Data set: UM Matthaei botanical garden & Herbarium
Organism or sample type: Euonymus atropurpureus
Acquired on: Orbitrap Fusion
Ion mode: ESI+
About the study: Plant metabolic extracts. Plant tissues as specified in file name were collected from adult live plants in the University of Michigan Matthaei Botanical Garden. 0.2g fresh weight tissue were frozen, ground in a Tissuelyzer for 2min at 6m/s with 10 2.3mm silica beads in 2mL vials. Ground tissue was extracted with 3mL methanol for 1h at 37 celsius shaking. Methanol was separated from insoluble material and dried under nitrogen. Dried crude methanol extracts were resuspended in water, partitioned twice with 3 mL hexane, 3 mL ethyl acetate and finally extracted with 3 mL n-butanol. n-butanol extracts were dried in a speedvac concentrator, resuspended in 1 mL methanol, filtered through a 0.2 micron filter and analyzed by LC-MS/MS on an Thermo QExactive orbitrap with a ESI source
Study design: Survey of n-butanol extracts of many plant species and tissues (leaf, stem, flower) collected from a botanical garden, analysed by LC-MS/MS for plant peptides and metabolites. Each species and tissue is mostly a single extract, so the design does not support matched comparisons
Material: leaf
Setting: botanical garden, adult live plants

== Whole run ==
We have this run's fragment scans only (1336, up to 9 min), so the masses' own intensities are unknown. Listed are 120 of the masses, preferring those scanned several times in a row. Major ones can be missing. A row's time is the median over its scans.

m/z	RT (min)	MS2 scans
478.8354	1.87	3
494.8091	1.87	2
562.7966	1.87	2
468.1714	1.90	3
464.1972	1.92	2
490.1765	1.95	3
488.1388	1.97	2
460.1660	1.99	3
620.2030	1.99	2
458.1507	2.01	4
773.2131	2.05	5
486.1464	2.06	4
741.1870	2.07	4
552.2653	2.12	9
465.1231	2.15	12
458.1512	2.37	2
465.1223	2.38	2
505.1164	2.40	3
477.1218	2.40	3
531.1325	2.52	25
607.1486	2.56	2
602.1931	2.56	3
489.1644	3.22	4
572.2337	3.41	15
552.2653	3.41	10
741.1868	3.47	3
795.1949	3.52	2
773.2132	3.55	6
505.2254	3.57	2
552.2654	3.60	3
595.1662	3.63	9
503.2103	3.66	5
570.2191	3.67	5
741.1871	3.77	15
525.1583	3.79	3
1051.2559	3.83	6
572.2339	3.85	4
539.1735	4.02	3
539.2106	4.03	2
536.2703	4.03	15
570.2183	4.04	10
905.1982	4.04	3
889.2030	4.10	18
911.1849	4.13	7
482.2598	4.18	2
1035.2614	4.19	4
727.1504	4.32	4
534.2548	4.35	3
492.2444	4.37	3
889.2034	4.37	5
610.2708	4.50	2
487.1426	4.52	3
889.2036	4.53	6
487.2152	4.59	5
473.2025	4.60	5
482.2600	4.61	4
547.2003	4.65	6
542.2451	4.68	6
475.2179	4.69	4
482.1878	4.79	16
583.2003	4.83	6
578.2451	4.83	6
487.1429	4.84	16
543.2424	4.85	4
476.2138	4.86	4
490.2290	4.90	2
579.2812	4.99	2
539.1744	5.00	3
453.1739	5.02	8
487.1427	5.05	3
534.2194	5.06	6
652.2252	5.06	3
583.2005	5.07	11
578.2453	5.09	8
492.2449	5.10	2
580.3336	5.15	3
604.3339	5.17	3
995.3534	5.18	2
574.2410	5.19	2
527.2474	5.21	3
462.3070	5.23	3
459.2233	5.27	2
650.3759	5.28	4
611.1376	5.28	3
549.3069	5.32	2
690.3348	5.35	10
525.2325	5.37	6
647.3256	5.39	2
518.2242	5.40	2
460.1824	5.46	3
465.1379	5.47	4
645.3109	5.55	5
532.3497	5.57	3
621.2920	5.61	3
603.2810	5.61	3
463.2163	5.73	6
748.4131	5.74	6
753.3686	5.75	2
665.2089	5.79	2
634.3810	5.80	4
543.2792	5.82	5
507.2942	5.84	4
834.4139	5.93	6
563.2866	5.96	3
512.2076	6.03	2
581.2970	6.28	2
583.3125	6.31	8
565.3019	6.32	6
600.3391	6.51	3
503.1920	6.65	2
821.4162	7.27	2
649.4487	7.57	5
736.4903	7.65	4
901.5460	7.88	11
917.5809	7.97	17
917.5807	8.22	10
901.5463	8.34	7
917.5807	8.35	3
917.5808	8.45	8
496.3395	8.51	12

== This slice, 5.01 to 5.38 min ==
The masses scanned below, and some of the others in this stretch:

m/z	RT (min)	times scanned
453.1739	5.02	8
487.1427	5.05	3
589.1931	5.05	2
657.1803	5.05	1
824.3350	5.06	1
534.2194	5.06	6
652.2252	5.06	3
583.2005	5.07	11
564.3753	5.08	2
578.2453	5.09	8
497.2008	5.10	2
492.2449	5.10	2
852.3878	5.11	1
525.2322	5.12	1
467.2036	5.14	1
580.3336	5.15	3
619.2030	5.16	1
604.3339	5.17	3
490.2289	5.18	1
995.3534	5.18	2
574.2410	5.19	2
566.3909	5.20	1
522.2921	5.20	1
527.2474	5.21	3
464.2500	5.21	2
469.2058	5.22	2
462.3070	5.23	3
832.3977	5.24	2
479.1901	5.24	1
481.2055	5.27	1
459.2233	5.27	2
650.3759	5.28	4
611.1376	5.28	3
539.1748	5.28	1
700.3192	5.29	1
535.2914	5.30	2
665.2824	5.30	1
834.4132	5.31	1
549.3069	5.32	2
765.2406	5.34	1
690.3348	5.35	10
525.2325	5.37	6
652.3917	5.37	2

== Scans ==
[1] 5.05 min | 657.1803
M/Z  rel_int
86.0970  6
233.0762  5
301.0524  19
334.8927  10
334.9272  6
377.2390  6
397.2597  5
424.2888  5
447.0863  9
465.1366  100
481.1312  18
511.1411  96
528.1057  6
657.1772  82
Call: Ion formula probably C30H34NaO15+. This ion alone may not settle the call. Estimated probability 0.89.
Peak formulas, by exact mass: 301.0524 C10H14NaO9+; 465.1366 C20H26NaO11+; 511.1411 C21H28NaO13+; 657.1772 C30H34NaO15+ (precursor)

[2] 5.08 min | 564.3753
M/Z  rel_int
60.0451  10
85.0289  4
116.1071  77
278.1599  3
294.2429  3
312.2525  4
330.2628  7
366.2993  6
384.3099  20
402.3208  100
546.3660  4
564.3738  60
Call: Ranked ion formulas (unconfirmed): C28H54NO10+, score 0.80. The first would be C28H53NO10 as [M+H]+. If C28H54NO10+: peaks explained: 402.3208 C22H44NO5+, 384.3099 C22H42NO4+, 366.2993 C22H40NO3+, 330.2628 C18H36NO4+, 116.1071 C6H14NO+, 85.0289 C4H5O2+, 60.0451 C2H6NO+.

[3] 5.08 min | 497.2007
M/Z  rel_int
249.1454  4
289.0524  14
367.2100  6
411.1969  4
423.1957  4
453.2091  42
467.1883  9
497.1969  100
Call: Ion formula probably C22H34NaO11+. This ion alone may not settle the call. Estimated probability 0.73.
Peak formulas, by exact mass: 249.1454 C13H22NaO3+; 289.0524 C9H14NaO9+; 453.2091 C21H34NaO9+; 467.1883 C21H32NaO10+; 497.1969 C22H34NaO11+ (precursor)

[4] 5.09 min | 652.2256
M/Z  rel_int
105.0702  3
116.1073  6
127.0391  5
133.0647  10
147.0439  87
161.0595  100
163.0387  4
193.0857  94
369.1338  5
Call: Fragments with one fitting formula: 116.1073 C6H14NO+. Ranked ion formulas (unconfirmed): C30H38NO15+, score 0.44.

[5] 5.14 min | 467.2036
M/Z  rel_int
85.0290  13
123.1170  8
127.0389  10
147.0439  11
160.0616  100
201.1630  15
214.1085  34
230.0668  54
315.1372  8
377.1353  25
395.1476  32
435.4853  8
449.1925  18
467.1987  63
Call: Mass differences fit H2O to 449.1925. Fragments with one fitting formula: 123.1170 C9H15+, 85.0290 C4H5O2+.

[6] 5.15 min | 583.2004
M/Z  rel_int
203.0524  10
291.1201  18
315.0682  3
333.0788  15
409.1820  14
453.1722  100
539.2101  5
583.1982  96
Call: Ion C25H36NaO14+, likely [M+Na]+ of C25H36O14; structure open. Estimated probability 0.99.
Peak formulas, by exact mass: 203.0524 C6H12NaO6+; 291.1201 C14H20NaO5+; 333.0788 C11H18NaO10+; 409.1820 C19H30NaO8+; 453.1722 C20H30NaO10+; 539.2101 C24H36NaO12+; 583.1982 C25H36NaO14+ (precursor)

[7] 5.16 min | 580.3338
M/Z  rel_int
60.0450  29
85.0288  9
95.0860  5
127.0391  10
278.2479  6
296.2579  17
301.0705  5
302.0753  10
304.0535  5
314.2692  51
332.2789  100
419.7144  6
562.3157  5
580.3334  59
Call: Ion C27H50NO12+, likely [M+H]+ of C27H49NO12; structure open. Estimated probability 0.92.
Peak formulas, by exact mass: 60.0450 C2H6NO+; 85.0288 C4H5O2+; 95.0860 C7H11+; 127.0391 C6H7O3+; 278.2479 C18H32NO+; 296.2579 C18H34NO2+; 301.0705 C16H13O6+; 314.2692 C18H36NO3+; 332.2789 C18H38NO4+; 580.3334 C27H50NO12+ (precursor)

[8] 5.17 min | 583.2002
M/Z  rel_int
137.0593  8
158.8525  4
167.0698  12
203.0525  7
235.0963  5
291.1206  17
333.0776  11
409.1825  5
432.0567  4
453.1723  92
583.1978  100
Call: Ion C25H36NaO14+, likely [M+Na]+ of C25H36O14; structure open. Estimated probability 0.97.
Peak formulas, by exact mass: 137.0593 C8H9O2+; 167.0698 C9H11O3+; 203.0525 C6H12NaO6+; 235.0963 C13H15O4+; 291.1206 C14H20NaO5+; 409.1825 C19H30NaO8+; 453.1723 C20H30NaO10+; 583.1978 C25H36NaO14+ (precursor)

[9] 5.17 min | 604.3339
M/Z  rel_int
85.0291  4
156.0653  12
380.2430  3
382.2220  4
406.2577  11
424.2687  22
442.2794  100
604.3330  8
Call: Ion formula probably C29H50NO12+. This ion alone may not settle the call. Estimated probability 0.67.
Peak formulas, by exact mass: 85.0291 C4H5O2+; 156.0653 C7H10NO3+; 406.2577 C23H36NO5+; 424.2687 C23H38NO6+; 442.2794 C23H40NO7+; 604.3330 C29H50NO12+ (precursor)

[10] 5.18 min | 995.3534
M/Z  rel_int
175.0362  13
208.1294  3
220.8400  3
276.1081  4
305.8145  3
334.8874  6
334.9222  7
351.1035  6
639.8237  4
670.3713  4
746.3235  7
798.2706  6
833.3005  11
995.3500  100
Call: Ion C48H60NaO21+, likely [M+Na]+ of C48H60O21; structure open. A better scan would help confirm this. Estimated probability 0.85.
Peak formulas, by exact mass: 175.0362 C8H8NaO3+; 351.1035 C24H15O3+; 833.3005 C42H50NaO16+; 995.3500 C48H60NaO21+ (precursor)

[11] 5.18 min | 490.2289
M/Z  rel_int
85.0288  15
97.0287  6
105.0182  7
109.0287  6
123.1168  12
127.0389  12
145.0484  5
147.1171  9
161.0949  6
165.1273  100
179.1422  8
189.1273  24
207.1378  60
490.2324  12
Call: Ion C22H36NO11+, likely [M+NH4]+ of C22H32O11; structure open. Estimated probability 0.97.
Peak formulas, by exact mass: 85.0288 C4H5O2+; 97.0287 C5H5O2+; 105.0182 C3H5O4+; 109.0287 C6H5O2+; 123.1168 C9H15+; 127.0389 C6H7O3+; 147.1171 C11H15+; 165.1273 C11H17O+; 189.1273 C13H17O+; 207.1378 C13H19O2+; 490.2324 C22H36NO11+ (precursor)

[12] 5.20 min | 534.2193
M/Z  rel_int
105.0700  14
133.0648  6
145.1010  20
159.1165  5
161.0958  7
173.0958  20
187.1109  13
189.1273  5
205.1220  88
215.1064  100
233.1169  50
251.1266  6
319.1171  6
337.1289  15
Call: Ion C23H36NO13+, likely [M+NH4]+ of C23H32O13; structure open. Estimated probability 0.96.
Peak formulas, by exact mass: 105.0700 C8H9+; 133.0648 C9H9O+; 145.1010 C11H13+; 159.1165 C12H15+; 161.0958 C11H13O+; 173.0958 C12H13O+; 189.1273 C13H17O+; 205.1220 C13H17O2+; 215.1064 C14H15O2+; 233.1169 C14H17O3+; 337.1289 C17H21O7+

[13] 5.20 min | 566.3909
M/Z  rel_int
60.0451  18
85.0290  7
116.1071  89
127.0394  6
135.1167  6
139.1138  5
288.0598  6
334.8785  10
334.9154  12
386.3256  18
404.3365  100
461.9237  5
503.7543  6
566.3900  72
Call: Ion C28H56NO10+, likely [M+H]+ of C28H55NO10; structure open. A better scan would help confirm this. Estimated probability 0.79.
Peak formulas, by exact mass: 60.0451 C2H6NO+; 85.0290 C4H5O2+; 116.1071 C6H14NO+; 127.0394 C6H7O3+; 135.1167 C10H15+; 386.3256 C22H44NO4+; 404.3365 C22H46NO5+; 566.3900 C28H56NO10+ (precursor)

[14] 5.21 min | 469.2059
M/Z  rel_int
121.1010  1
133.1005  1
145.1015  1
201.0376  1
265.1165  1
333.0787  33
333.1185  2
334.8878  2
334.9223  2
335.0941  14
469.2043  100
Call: Ion C21H34NaO10+, likely [M+Na]+ of C21H34O10; structure open. A better scan would help confirm this. Estimated probability 0.86.
Peak formulas, by exact mass: 121.1010 C9H13+; 333.0787 C11H18NaO10+; 333.1185 C14H21O9+; 335.0941 C11H20NaO10+; 469.2043 C21H34NaO10+ (precursor)
Chance of each structure for C21H34O10 [M+Na]+: CC1(C)C2CC=C(COC3OC(COC4OC(CO)C(O)C4O)C(O)C(O)C3O)C1C2, p=8%; CC1(C)C2CC=C(COC3OC(COC4OCC(O)C(O)C4O)C(O)C(O)C3O)C1C2, p=6%; none of these, p=86%

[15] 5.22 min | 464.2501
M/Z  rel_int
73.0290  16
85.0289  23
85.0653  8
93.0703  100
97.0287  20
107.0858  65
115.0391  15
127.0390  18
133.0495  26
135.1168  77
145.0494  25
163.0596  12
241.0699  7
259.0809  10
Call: Elutes with scan 14, and together they fit one molecule, C21H34O10, as [M+Na]+ there and [M+NH4]+ here. CC1(C)C2CC=C(COC3OC(COC4OCC(O)(CO)C4O)C(O)C(O)C3O)C1C2 or a close isomer (C21H34O10, [M+NH4]+). Estimated probability 0.95.
Peak formulas, by exact mass: 73.0290 C3H5O2+; 85.0289 C4H5O2+; 85.0653 C5H9O+; 93.0703 C7H9+; 97.0287 C5H5O2+; 107.0858 C8H11+; 115.0391 C5H7O3+; 127.0390 C6H7O3+; 133.0495 C5H9O4+; 135.1168 C10H15+; 145.0494 C6H9O4+; 163.0596 C6H11O5+; 241.0699 C11H13O6+; 259.0809 C11H15O7+
Chance of each structure for C21H34O10 [M+NH4]+: CC1(C)C2CC=C(COC3OC(COC4OC(CO)C(O)C4O)C(O)C(O)C3O)C1C2, p=9%; CC1(C)C2CC=C(COC3OC(COC4OCC(O)(CO)C4O)C(O)C(O)C3O)C1C2, p=9%; CC1(C)C2C=C(COC3OC(COC4OCC(O)(CO)C4O)C(O)C(O)C3O)CC1C2, p=8%; CC1(C)C2CC=C(COC3OC(COC4OCC(O)C(O)C4O)C(O)C(O)C3O)C1C2, p=5%; none of these, p=69%

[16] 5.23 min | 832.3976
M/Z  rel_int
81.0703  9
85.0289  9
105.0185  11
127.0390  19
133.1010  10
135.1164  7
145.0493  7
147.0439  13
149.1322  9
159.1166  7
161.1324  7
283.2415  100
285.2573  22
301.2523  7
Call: Ion C39H62NO18+, likely [M+NH4]+ of C39H58O18; structure open. Estimated probability 0.94.
Peak formulas, by exact mass: 81.0703 C6H9+; 85.0289 C4H5O2+; 105.0185 C3H5O4+; 127.0390 C6H7O3+; 133.1010 C10H13+; 135.1164 C10H15+; 145.0493 C6H9O4+; 147.0439 C9H7O2+; 149.1322 C11H17+; 159.1166 C12H15+; 161.1324 C12H17+; 283.2415 C21H31+; 285.2573 C21H33+; 301.2523 C21H33O+

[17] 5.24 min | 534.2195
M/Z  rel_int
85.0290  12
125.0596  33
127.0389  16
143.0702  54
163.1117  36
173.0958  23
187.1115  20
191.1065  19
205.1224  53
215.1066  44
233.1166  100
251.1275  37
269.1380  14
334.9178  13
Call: Ion C23H36NO13+, likely [M+NH4]+ of C23H32O13; structure open. Estimated probability 0.98.
Peak formulas, by exact mass: 85.0290 C4H5O2+; 125.0596 C7H9O2+; 127.0389 C6H7O3+; 143.0702 C7H11O3+; 163.1117 C11H15O+; 173.0958 C12H13O+; 187.1115 C13H15O+; 191.1065 C12H15O2+; 205.1224 C13H17O2+; 215.1066 C14H15O2+; 233.1166 C14H17O3+; 251.1275 C14H19O4+; 269.1380 C14H21O5+

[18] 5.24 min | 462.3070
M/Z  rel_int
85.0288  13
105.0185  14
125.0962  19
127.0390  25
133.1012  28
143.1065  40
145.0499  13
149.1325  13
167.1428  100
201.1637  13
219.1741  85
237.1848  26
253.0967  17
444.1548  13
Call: Ion C23H44NO8+, likely [M+NH4]+ of C23H40O8; structure open. Estimated probability 0.78.
Peak formulas, by exact mass: 85.0288 C4H5O2+; 105.0185 C3H5O4+; 125.0962 C8H13O+; 127.0390 C6H7O3+; 133.1012 C10H13+; 143.1065 C8H15O2+; 145.0499 C6H9O4+; 149.1325 C11H17+; 167.1428 C11H19O+; 201.1637 C15H21+; 219.1741 C15H23O+; 237.1848 C15H25O2+

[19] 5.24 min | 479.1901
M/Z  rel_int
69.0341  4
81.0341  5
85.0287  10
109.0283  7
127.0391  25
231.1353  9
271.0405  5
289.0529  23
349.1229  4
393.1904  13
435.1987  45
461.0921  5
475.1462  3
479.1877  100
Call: Ion C22H32NaO10+, likely [M+Na]+ of C22H32O10; structure open. A better scan would help confirm this. Estimated probability 0.90.
Peak formulas, by exact mass: 69.0341 C4H5O+; 81.0341 C5H5O+; 85.0287 C4H5O2+; 109.0283 C6H5O2+; 127.0391 C6H7O3+; 231.1353 C13H20NaO2+; 289.0529 C9H14NaO9+; 435.1987 C21H32NaO8+; 479.1877 C22H32NaO10+ (precursor)
Chance of each structure for C22H32O10 [M+Na]+: CC1=CC(=O)CC(C)(C)C1C=CC(C)OC1OC(COC(=O)CC(=O)O)C(O)C(O)C1O (in silico), p=14%; none of these, p=86%

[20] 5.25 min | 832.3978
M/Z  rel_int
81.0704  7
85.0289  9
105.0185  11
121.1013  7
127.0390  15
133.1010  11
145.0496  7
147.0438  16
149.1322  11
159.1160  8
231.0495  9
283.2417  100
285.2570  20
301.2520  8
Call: Ion C39H62NO18+, likely [M+NH4]+ of C39H58O18; structure open. Estimated probability 0.93. Likely class: Steroids and steroid derivatives.
Peak formulas, by exact mass: 81.0704 C6H9+; 85.0289 C4H5O2+; 105.0185 C3H5O4+; 121.1013 C9H13+; 127.0390 C6H7O3+; 133.1010 C10H13+; 145.0496 C6H9O4+; 147.0438 C9H7O2+; 149.1322 C11H17+; 231.0495 C9H11O7+; 283.2417 C21H31+; 285.2570 C21H33+; 301.2520 C21H33O+

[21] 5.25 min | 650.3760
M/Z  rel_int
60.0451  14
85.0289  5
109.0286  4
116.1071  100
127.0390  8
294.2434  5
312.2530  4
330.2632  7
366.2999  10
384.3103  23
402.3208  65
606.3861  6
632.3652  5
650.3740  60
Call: Ranked ion formulas (unconfirmed): C31H56NO13+, score 0.77. If C31H56NO13+: fragments: 632.3652 C31H54NO12+, 606.3861 C30H56NO11+, 402.3208 C22H44NO5+, 384.3103 C22H42NO4+, 366.2999 C22H40NO3+, 330.2632 C18H36NO4+, 294.2434 C18H32NO2+, 127.0390 C6H7O3+, 116.1071 C6H14NO+, 85.0289 C4H5O2+, 60.0451 C2H6NO+.

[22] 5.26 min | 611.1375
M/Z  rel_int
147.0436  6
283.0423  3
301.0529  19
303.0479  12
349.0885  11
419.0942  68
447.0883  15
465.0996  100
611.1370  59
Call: Ion C28H28NaO14+, likely [M+Na]+ of C28H28O14; structure open. Estimated probability 0.96.
Peak formulas, by exact mass: 147.0436 C9H7O2+; 301.0529 C10H14NaO9+; 303.0479 C13H12NaO7+; 349.0885 C15H18NaO8+; 419.0942 C18H20NaO10+; 447.0883 C19H20NaO11+; 465.0996 C19H22NaO12+; 611.1370 C28H28NaO14+ (precursor)

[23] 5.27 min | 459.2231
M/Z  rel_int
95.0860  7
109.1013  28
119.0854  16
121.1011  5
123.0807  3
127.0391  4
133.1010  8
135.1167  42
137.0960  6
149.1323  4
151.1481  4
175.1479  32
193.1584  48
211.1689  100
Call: Tentatively CC1=CC(=O)CC(C)(C)C1CCC(C)OC1OC(COC(=O)CC(=O)O)C(O)C(O)C1O or a related isomer (C22H34O10, [M+H]+). Estimated probability 0.70. Likely class: Fatty Acyls.
Peak formulas, by exact mass: 95.0860 C7H11+; 109.1013 C8H13+; 119.0854 C9H11+; 121.1011 C9H13+; 133.1010 C10H13+; 135.1167 C10H15+; 137.0960 C9H13O+; 151.1481 C11H19+; 175.1479 C13H19+; 193.1584 C13H21O+; 211.1689 C13H23O2+

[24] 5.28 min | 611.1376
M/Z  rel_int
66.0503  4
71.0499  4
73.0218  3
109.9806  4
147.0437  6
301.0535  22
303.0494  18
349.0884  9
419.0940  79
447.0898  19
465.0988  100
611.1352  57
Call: Ion C28H28NaO14+, likely [M+Na]+ of C28H28O14; structure open. Estimated probability 0.96.
Peak formulas, by exact mass: 71.0499 C4H7O+; 147.0437 C9H7O2+; 301.0535 C10H14NaO9+; 349.0884 C15H18NaO8+; 447.0898 C19H20NaO11+; 465.0988 C19H22NaO12+; 611.1352 C28H28NaO14+ (precursor)

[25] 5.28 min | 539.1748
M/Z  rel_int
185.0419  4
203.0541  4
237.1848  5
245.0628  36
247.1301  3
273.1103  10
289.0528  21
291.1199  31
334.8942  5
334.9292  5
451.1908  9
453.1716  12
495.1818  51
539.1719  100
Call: Ion C23H32NaO13+, likely [M+Na]+ of C23H32O13; structure open. Estimated probability 0.96.
Peak formulas, by exact mass: 185.0419 C6H10NaO5+; 237.1848 C15H25O2+; 245.0628 C8H14NaO7+; 247.1301 C13H20NaO3+; 273.1103 C14H18NaO4+; 289.0528 C9H14NaO9+; 291.1199 C14H20NaO5+; 453.1716 C20H30NaO10+; 495.1818 C22H32NaO11+; 539.1719 C23H32NaO13+ (precursor)

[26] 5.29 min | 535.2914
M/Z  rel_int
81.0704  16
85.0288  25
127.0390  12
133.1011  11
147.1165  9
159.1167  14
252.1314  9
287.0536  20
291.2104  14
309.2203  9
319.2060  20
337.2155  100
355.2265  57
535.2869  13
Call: [M+H]+ of C29H42O9; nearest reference CC12CCC(OC3OC(CO)C(O)C(O)C3O)CC1=CCC1C2CCC2(C)C(C3=CC(=O)OC3)CCC12O, or a close isomer.
Peak formulas, by exact mass: 81.0704 C6H9+; 85.0288 C4H5O2+; 133.1011 C10H13+; 147.1165 C11H15+; 159.1167 C12H15+; 291.2104 C22H27+; 309.2203 C22H29O+; 337.2155 C23H29O2+; 355.2265 C23H31O3+; 535.2869 C29H43O9+ (precursor)

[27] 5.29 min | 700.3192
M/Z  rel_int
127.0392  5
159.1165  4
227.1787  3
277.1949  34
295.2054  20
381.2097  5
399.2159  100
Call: Fragments with one fitting formula: 127.0392 C6H7O3+. Ranked ion formulas (unconfirmed): C33H50NO15+, score 0.32.

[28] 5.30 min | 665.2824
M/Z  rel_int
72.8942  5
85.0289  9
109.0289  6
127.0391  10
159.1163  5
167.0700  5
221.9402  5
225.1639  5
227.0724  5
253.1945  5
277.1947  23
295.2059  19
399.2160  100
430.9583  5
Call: Ion formula probably C33H45O14+. This ion alone may not settle the call. Estimated probability 0.53.
Peak formulas, by exact mass: 85.0289 C4H5O2+; 109.0289 C6H5O2+; 127.0391 C6H7O3+; 159.1163 C12H15+; 167.0700 C9H11O3+; 225.1639 C17H21+; 253.1945 C19H25+; 277.1947 C21H25+; 295.2059 C21H27O+; 399.2160 C24H31O5+

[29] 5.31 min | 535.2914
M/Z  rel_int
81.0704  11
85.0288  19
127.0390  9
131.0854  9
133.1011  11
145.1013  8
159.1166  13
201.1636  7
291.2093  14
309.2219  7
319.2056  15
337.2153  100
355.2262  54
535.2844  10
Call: Level 3: C29H42O9 | [M+H]+ | CC12CCC(OC3OC(CO)C(O)C(O)C3O)CC1=CCC1C2CCC2(C)C(C3=CC(=O)OC3)CCC12O or isomer.
Peak formulas, by exact mass: 81.0704 C6H9+; 85.0288 C4H5O2+; 131.0854 C10H11+; 133.1011 C10H13+; 145.1013 C11H13+; 159.1166 C12H15+; 309.2219 C22H29O+; 337.2153 C23H29O2+; 355.2262 C23H31O3+; 535.2844 C29H43O9+ (precursor)

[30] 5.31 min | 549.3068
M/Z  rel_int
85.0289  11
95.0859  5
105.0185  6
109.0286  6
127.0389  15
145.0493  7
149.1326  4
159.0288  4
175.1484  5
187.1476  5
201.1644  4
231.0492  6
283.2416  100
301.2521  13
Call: Ion formula probably C30H45O9+. Estimated probability 0.78. Likely class: Steroids and steroid derivatives.
Peak formulas, by exact mass: 85.0289 C4H5O2+; 95.0859 C7H11+; 105.0185 C3H5O4+; 109.0286 C6H5O2+; 127.0389 C6H7O3+; 145.0493 C6H9O4+; 149.1326 C11H17+; 159.0288 C6H7O5+; 175.1484 C13H19+; 187.1476 C14H19+; 201.1644 C15H21+; 231.0492 C9H11O7+; 283.2416 C21H31+; 301.2521 C21H33O+

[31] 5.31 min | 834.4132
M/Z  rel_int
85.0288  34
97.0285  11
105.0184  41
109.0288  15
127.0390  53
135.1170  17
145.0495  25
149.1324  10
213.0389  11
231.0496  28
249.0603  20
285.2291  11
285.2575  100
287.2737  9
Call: Ion C39H64NO18+, likely [M+NH4]+ of C39H60O18; structure open. Estimated probability 0.77.
Peak formulas, by exact mass: 85.0288 C4H5O2+; 97.0285 C5H5O2+; 105.0184 C3H5O4+; 109.0288 C6H5O2+; 127.0390 C6H7O3+; 135.1170 C10H15+; 145.0495 C6H9O4+; 149.1324 C11H17+; 213.0389 C9H9O6+; 231.0496 C9H11O7+; 249.0603 C9H13O8+; 285.2575 C21H33+; 287.2737 C21H35+

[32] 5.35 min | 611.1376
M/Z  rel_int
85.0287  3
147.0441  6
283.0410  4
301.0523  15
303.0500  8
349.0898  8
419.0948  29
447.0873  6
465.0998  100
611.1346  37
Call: Ion C28H28NaO14+, likely [M+Na]+ of C28H28O14; structure open. Estimated probability 0.96.
Peak formulas, by exact mass: 147.0441 C9H7O2+; 301.0523 C10H14NaO9+; 303.0500 C15H11O7+; 349.0898 C15H18NaO8+; 419.0948 C18H20NaO10+; 465.0998 C19H22NaO12+; 611.1346 C28H28NaO14+ (precursor)

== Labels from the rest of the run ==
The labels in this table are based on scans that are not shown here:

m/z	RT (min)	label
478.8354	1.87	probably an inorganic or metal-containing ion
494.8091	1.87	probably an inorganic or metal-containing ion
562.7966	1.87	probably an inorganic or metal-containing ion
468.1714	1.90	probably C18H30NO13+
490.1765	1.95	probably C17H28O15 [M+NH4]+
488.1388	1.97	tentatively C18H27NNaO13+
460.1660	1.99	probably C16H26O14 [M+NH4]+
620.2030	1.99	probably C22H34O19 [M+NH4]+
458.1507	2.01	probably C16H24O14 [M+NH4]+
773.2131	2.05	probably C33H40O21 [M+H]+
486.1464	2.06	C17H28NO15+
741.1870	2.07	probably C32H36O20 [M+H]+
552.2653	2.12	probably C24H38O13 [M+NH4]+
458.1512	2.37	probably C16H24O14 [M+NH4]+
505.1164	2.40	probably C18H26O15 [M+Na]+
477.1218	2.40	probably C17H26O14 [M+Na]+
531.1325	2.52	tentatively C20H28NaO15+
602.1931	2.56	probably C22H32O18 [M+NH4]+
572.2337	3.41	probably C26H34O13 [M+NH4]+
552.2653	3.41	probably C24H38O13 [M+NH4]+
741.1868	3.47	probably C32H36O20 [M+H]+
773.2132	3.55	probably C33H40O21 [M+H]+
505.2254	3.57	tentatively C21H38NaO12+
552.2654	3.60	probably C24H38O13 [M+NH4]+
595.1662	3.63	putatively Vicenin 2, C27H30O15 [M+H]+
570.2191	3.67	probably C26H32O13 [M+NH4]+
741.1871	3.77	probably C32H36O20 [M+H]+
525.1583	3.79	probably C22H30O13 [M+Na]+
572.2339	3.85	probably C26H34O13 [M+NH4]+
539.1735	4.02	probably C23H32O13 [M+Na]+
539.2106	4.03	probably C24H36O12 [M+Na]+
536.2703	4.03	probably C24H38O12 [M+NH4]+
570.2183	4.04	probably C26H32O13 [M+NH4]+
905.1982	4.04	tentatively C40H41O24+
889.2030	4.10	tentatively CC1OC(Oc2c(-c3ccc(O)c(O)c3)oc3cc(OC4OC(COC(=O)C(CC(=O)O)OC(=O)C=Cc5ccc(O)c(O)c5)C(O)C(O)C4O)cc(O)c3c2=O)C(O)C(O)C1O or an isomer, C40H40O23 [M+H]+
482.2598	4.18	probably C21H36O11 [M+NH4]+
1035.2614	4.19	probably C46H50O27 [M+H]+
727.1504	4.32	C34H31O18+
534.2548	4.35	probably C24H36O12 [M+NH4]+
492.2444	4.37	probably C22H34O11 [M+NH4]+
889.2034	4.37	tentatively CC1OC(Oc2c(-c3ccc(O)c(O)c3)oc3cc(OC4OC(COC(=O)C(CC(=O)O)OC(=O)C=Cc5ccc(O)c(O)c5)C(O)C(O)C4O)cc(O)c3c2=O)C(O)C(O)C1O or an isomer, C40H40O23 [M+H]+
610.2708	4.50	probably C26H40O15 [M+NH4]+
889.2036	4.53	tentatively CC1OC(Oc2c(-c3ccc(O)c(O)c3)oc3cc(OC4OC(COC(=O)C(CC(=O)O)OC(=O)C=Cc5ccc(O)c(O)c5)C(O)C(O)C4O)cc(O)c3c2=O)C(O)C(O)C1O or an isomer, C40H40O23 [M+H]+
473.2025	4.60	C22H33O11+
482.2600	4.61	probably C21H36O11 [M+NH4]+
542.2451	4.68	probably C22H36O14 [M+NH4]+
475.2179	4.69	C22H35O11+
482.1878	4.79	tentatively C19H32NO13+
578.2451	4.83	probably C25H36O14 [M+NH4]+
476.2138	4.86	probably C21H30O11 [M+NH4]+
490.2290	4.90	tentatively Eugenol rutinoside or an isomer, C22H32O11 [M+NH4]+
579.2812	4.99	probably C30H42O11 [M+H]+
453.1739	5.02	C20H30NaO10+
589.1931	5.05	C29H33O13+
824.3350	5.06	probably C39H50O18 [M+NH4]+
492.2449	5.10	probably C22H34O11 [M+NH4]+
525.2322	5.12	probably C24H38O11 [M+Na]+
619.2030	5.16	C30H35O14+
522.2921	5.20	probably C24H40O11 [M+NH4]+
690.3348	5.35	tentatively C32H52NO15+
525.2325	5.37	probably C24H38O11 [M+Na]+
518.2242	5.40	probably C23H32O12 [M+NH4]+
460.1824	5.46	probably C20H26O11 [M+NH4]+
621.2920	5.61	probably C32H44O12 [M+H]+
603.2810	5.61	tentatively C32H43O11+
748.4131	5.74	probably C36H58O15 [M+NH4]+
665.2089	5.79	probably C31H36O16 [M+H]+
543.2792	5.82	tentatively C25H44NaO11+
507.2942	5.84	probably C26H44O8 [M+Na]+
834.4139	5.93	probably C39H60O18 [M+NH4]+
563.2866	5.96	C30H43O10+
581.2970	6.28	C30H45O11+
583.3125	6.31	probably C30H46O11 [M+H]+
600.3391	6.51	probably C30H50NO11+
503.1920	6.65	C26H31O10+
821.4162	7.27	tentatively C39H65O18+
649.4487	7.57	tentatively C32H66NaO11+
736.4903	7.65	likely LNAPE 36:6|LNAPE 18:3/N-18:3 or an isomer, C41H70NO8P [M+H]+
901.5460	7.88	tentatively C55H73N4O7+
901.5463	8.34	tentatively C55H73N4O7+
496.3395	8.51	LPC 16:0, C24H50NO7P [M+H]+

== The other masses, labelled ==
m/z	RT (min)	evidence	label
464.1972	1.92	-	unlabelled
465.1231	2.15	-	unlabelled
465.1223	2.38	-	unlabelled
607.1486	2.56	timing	probably [M+Na]+ of the molecule that gives 602.1931 (C22H32O18)
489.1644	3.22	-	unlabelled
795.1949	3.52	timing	probably [M+Na]+ of the molecule that gives 773.2132 (C33H40O21)
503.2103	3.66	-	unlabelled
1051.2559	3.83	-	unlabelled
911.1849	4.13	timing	probably [M+Na]+ of the molecule that gives 889.2030 (C40H40O23)
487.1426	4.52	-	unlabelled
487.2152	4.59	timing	probably [M+Na]+ of the molecule that gives 482.2600 (C21H36O11)
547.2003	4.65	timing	probably [M+Na]+ of the molecule that gives 542.2451 (C22H36O14)
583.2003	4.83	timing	probably [M+Na]+ of the molecule that gives 578.2451 (C25H36O14)
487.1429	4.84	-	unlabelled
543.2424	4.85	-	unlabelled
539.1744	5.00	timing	probably [M+Na]+ of the molecule that gives 534.2194 (C23H32O13)
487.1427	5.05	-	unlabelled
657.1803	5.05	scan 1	tentatively C30H34NaO15+
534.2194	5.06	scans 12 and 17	probably C23H32O13 [M+NH4]+
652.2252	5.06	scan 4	unlabelled
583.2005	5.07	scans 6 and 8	probably C25H36O14 [M+Na]+
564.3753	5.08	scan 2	unlabelled
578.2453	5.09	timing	probably [M+NH4]+ of the molecule that gives 583.2005 (C25H36O14)
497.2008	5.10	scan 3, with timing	probably [M+Na]+ of the molecule that gives 492.2449 (C22H34O11)
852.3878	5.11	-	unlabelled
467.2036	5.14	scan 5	unlabelled
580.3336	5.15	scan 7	probably C27H49NO12 [M+H]+
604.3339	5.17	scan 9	tentatively C29H50NO12+
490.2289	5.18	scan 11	probably C22H32O11 [M+NH4]+
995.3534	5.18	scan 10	probably C48H60O21 [M+Na]+
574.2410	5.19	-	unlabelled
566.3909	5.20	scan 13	probably C28H55NO10 [M+H]+
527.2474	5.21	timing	probably [M+Na]+ of the molecule that gives 522.2921 (C24H40O11)
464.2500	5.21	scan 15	CC1(C)C2CC=C(COC3OC(COC4OCC(O)(CO)C4O)C(O)C(O)C3O)C1C2 or an isomer, C21H34O10 [M+NH4]+
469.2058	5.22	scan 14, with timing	probably [M+Na]+ of the molecule that gives 464.2500 (C21H34O10)
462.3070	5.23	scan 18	probably C23H40O8 [M+NH4]+
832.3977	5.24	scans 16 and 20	probably C39H58O18 [M+NH4]+
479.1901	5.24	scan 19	probably C22H32O10 [M+Na]+
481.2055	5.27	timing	probably [M+Na]+ of the molecule that gives 459.2233 (C22H34O10)
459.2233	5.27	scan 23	tentatively CC1=CC(=O)CC(C)(C)C1CCC(C)OC1OC(COC(=O)CC(=O)O)C(O)C(O)C1O or an isomer, C22H34O10 [M+H]+
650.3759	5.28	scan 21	unlabelled
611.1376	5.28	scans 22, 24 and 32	probably C28H28O14 [M+Na]+
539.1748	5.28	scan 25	probably C23H32O13 [M+Na]+
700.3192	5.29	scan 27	unlabelled
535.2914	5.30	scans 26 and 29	tentatively CC12CCC(OC3OC(CO)C(O)C(O)C3O)CC1=CCC1C2CCC2(C)C(C3=CC(=O)OC3)CCC12O or an isomer, C29H42O9 [M+H]+
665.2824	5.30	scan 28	tentatively C33H45O14+
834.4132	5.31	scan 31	probably C39H60O18 [M+NH4]+
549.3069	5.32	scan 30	tentatively C30H45O9+
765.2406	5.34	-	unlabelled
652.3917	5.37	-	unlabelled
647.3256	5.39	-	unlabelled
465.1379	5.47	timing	probably [M+Na]+ of the molecule that gives 460.1824 (C20H26O11)
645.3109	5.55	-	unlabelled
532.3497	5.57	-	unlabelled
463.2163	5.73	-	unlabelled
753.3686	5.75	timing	probably [M+Na]+ of the molecule that gives 748.4131 (C36H58O15)
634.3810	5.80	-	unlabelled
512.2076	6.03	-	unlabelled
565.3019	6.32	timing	probably [M+H-H2O]+ of the molecule that gives 583.3125 (C30H46O11)
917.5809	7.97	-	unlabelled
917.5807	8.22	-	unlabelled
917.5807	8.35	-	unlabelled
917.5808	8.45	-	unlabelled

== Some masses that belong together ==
- At 2.56 min, 2 masses probably come from one molecule, C22H32O18: 602.1931 [M+NH4]+ and 607.1486 [M+Na]+.
- At 3.55 min, 2 masses probably come from one molecule, C33H40O21: 773.2132 [M+H]+ and 795.1949 [M+Na]+.
- At 4.10 min, 2 masses probably come from one molecule, tentatively CC1OC(Oc2c(-c3ccc(O)c(O)c3)oc3cc(OC4OC(COC(=O)C(CC(=O)O)OC(=O)C=Cc5ccc(O)c(O)c5)C(O)C(O)C4O)cc(O)c3c2=O)C(O)C(O)C1O or an isomer (C40H40O23): 889.2030 [M+H]+ and 911.1849 [M+Na]+.
- At 4.61 min, 2 masses probably come from one molecule, C21H36O11: 482.2600 [M+NH4]+ and 487.2152 [M+Na]+.
- At 4.68 min, 2 masses probably come from one molecule, C22H36O14: 542.2451 [M+NH4]+ and 547.2003 [M+Na]+.
- At 4.83 min, 2 masses probably come from one molecule, C25H36O14: 578.2451 [M+NH4]+ and 583.2003 [M+Na]+.
- At 5.06 min, 2 masses probably come from one molecule, C23H32O13: 534.2194 [M+NH4]+ and 539.1744 [M+Na]+.
- At 5.07 min, 2 masses probably come from one molecule, C25H36O14: 583.2005 [M+Na]+ and 578.2453 [M+NH4]+.
- At 5.10 min, 2 masses probably come from one molecule, C22H34O11: 492.2449 [M+NH4]+ and 497.2008 [M+Na]+.
- At 5.20 min, 2 masses probably come from one molecule, C24H40O11: 522.2921 [M+NH4]+ and 527.2474 [M+Na]+.
- At 5.21 min, 2 masses probably come from one molecule, CC1(C)C2CC=C(COC3OC(COC4OCC(O)(CO)C4O)C(O)C(O)C3O)C1C2 or an isomer (C21H34O10): 464.2500 [M+NH4]+ and 469.2058 [M+Na]+.
- At 5.27 min, 2 masses probably come from one molecule, tentatively CC1=CC(=O)CC(C)(C)C1CCC(C)OC1OC(COC(=O)CC(=O)O)C(O)C(O)C1O or an isomer (C22H34O10): 459.2233 [M+H]+ and 481.2055 [M+Na]+.
- At 5.46 min, 2 masses probably come from one molecule, C20H26O11: 460.1824 [M+NH4]+ and 465.1379 [M+Na]+.
- At 5.74 min, 2 masses probably come from one molecule, C36H58O15: 748.4131 [M+NH4]+ and 753.3686 [M+Na]+.
- At 6.31 min, 2 masses probably come from one molecule, C30H46O11: 583.3125 [M+H]+ and 565.3019 [M+H-H2O]+.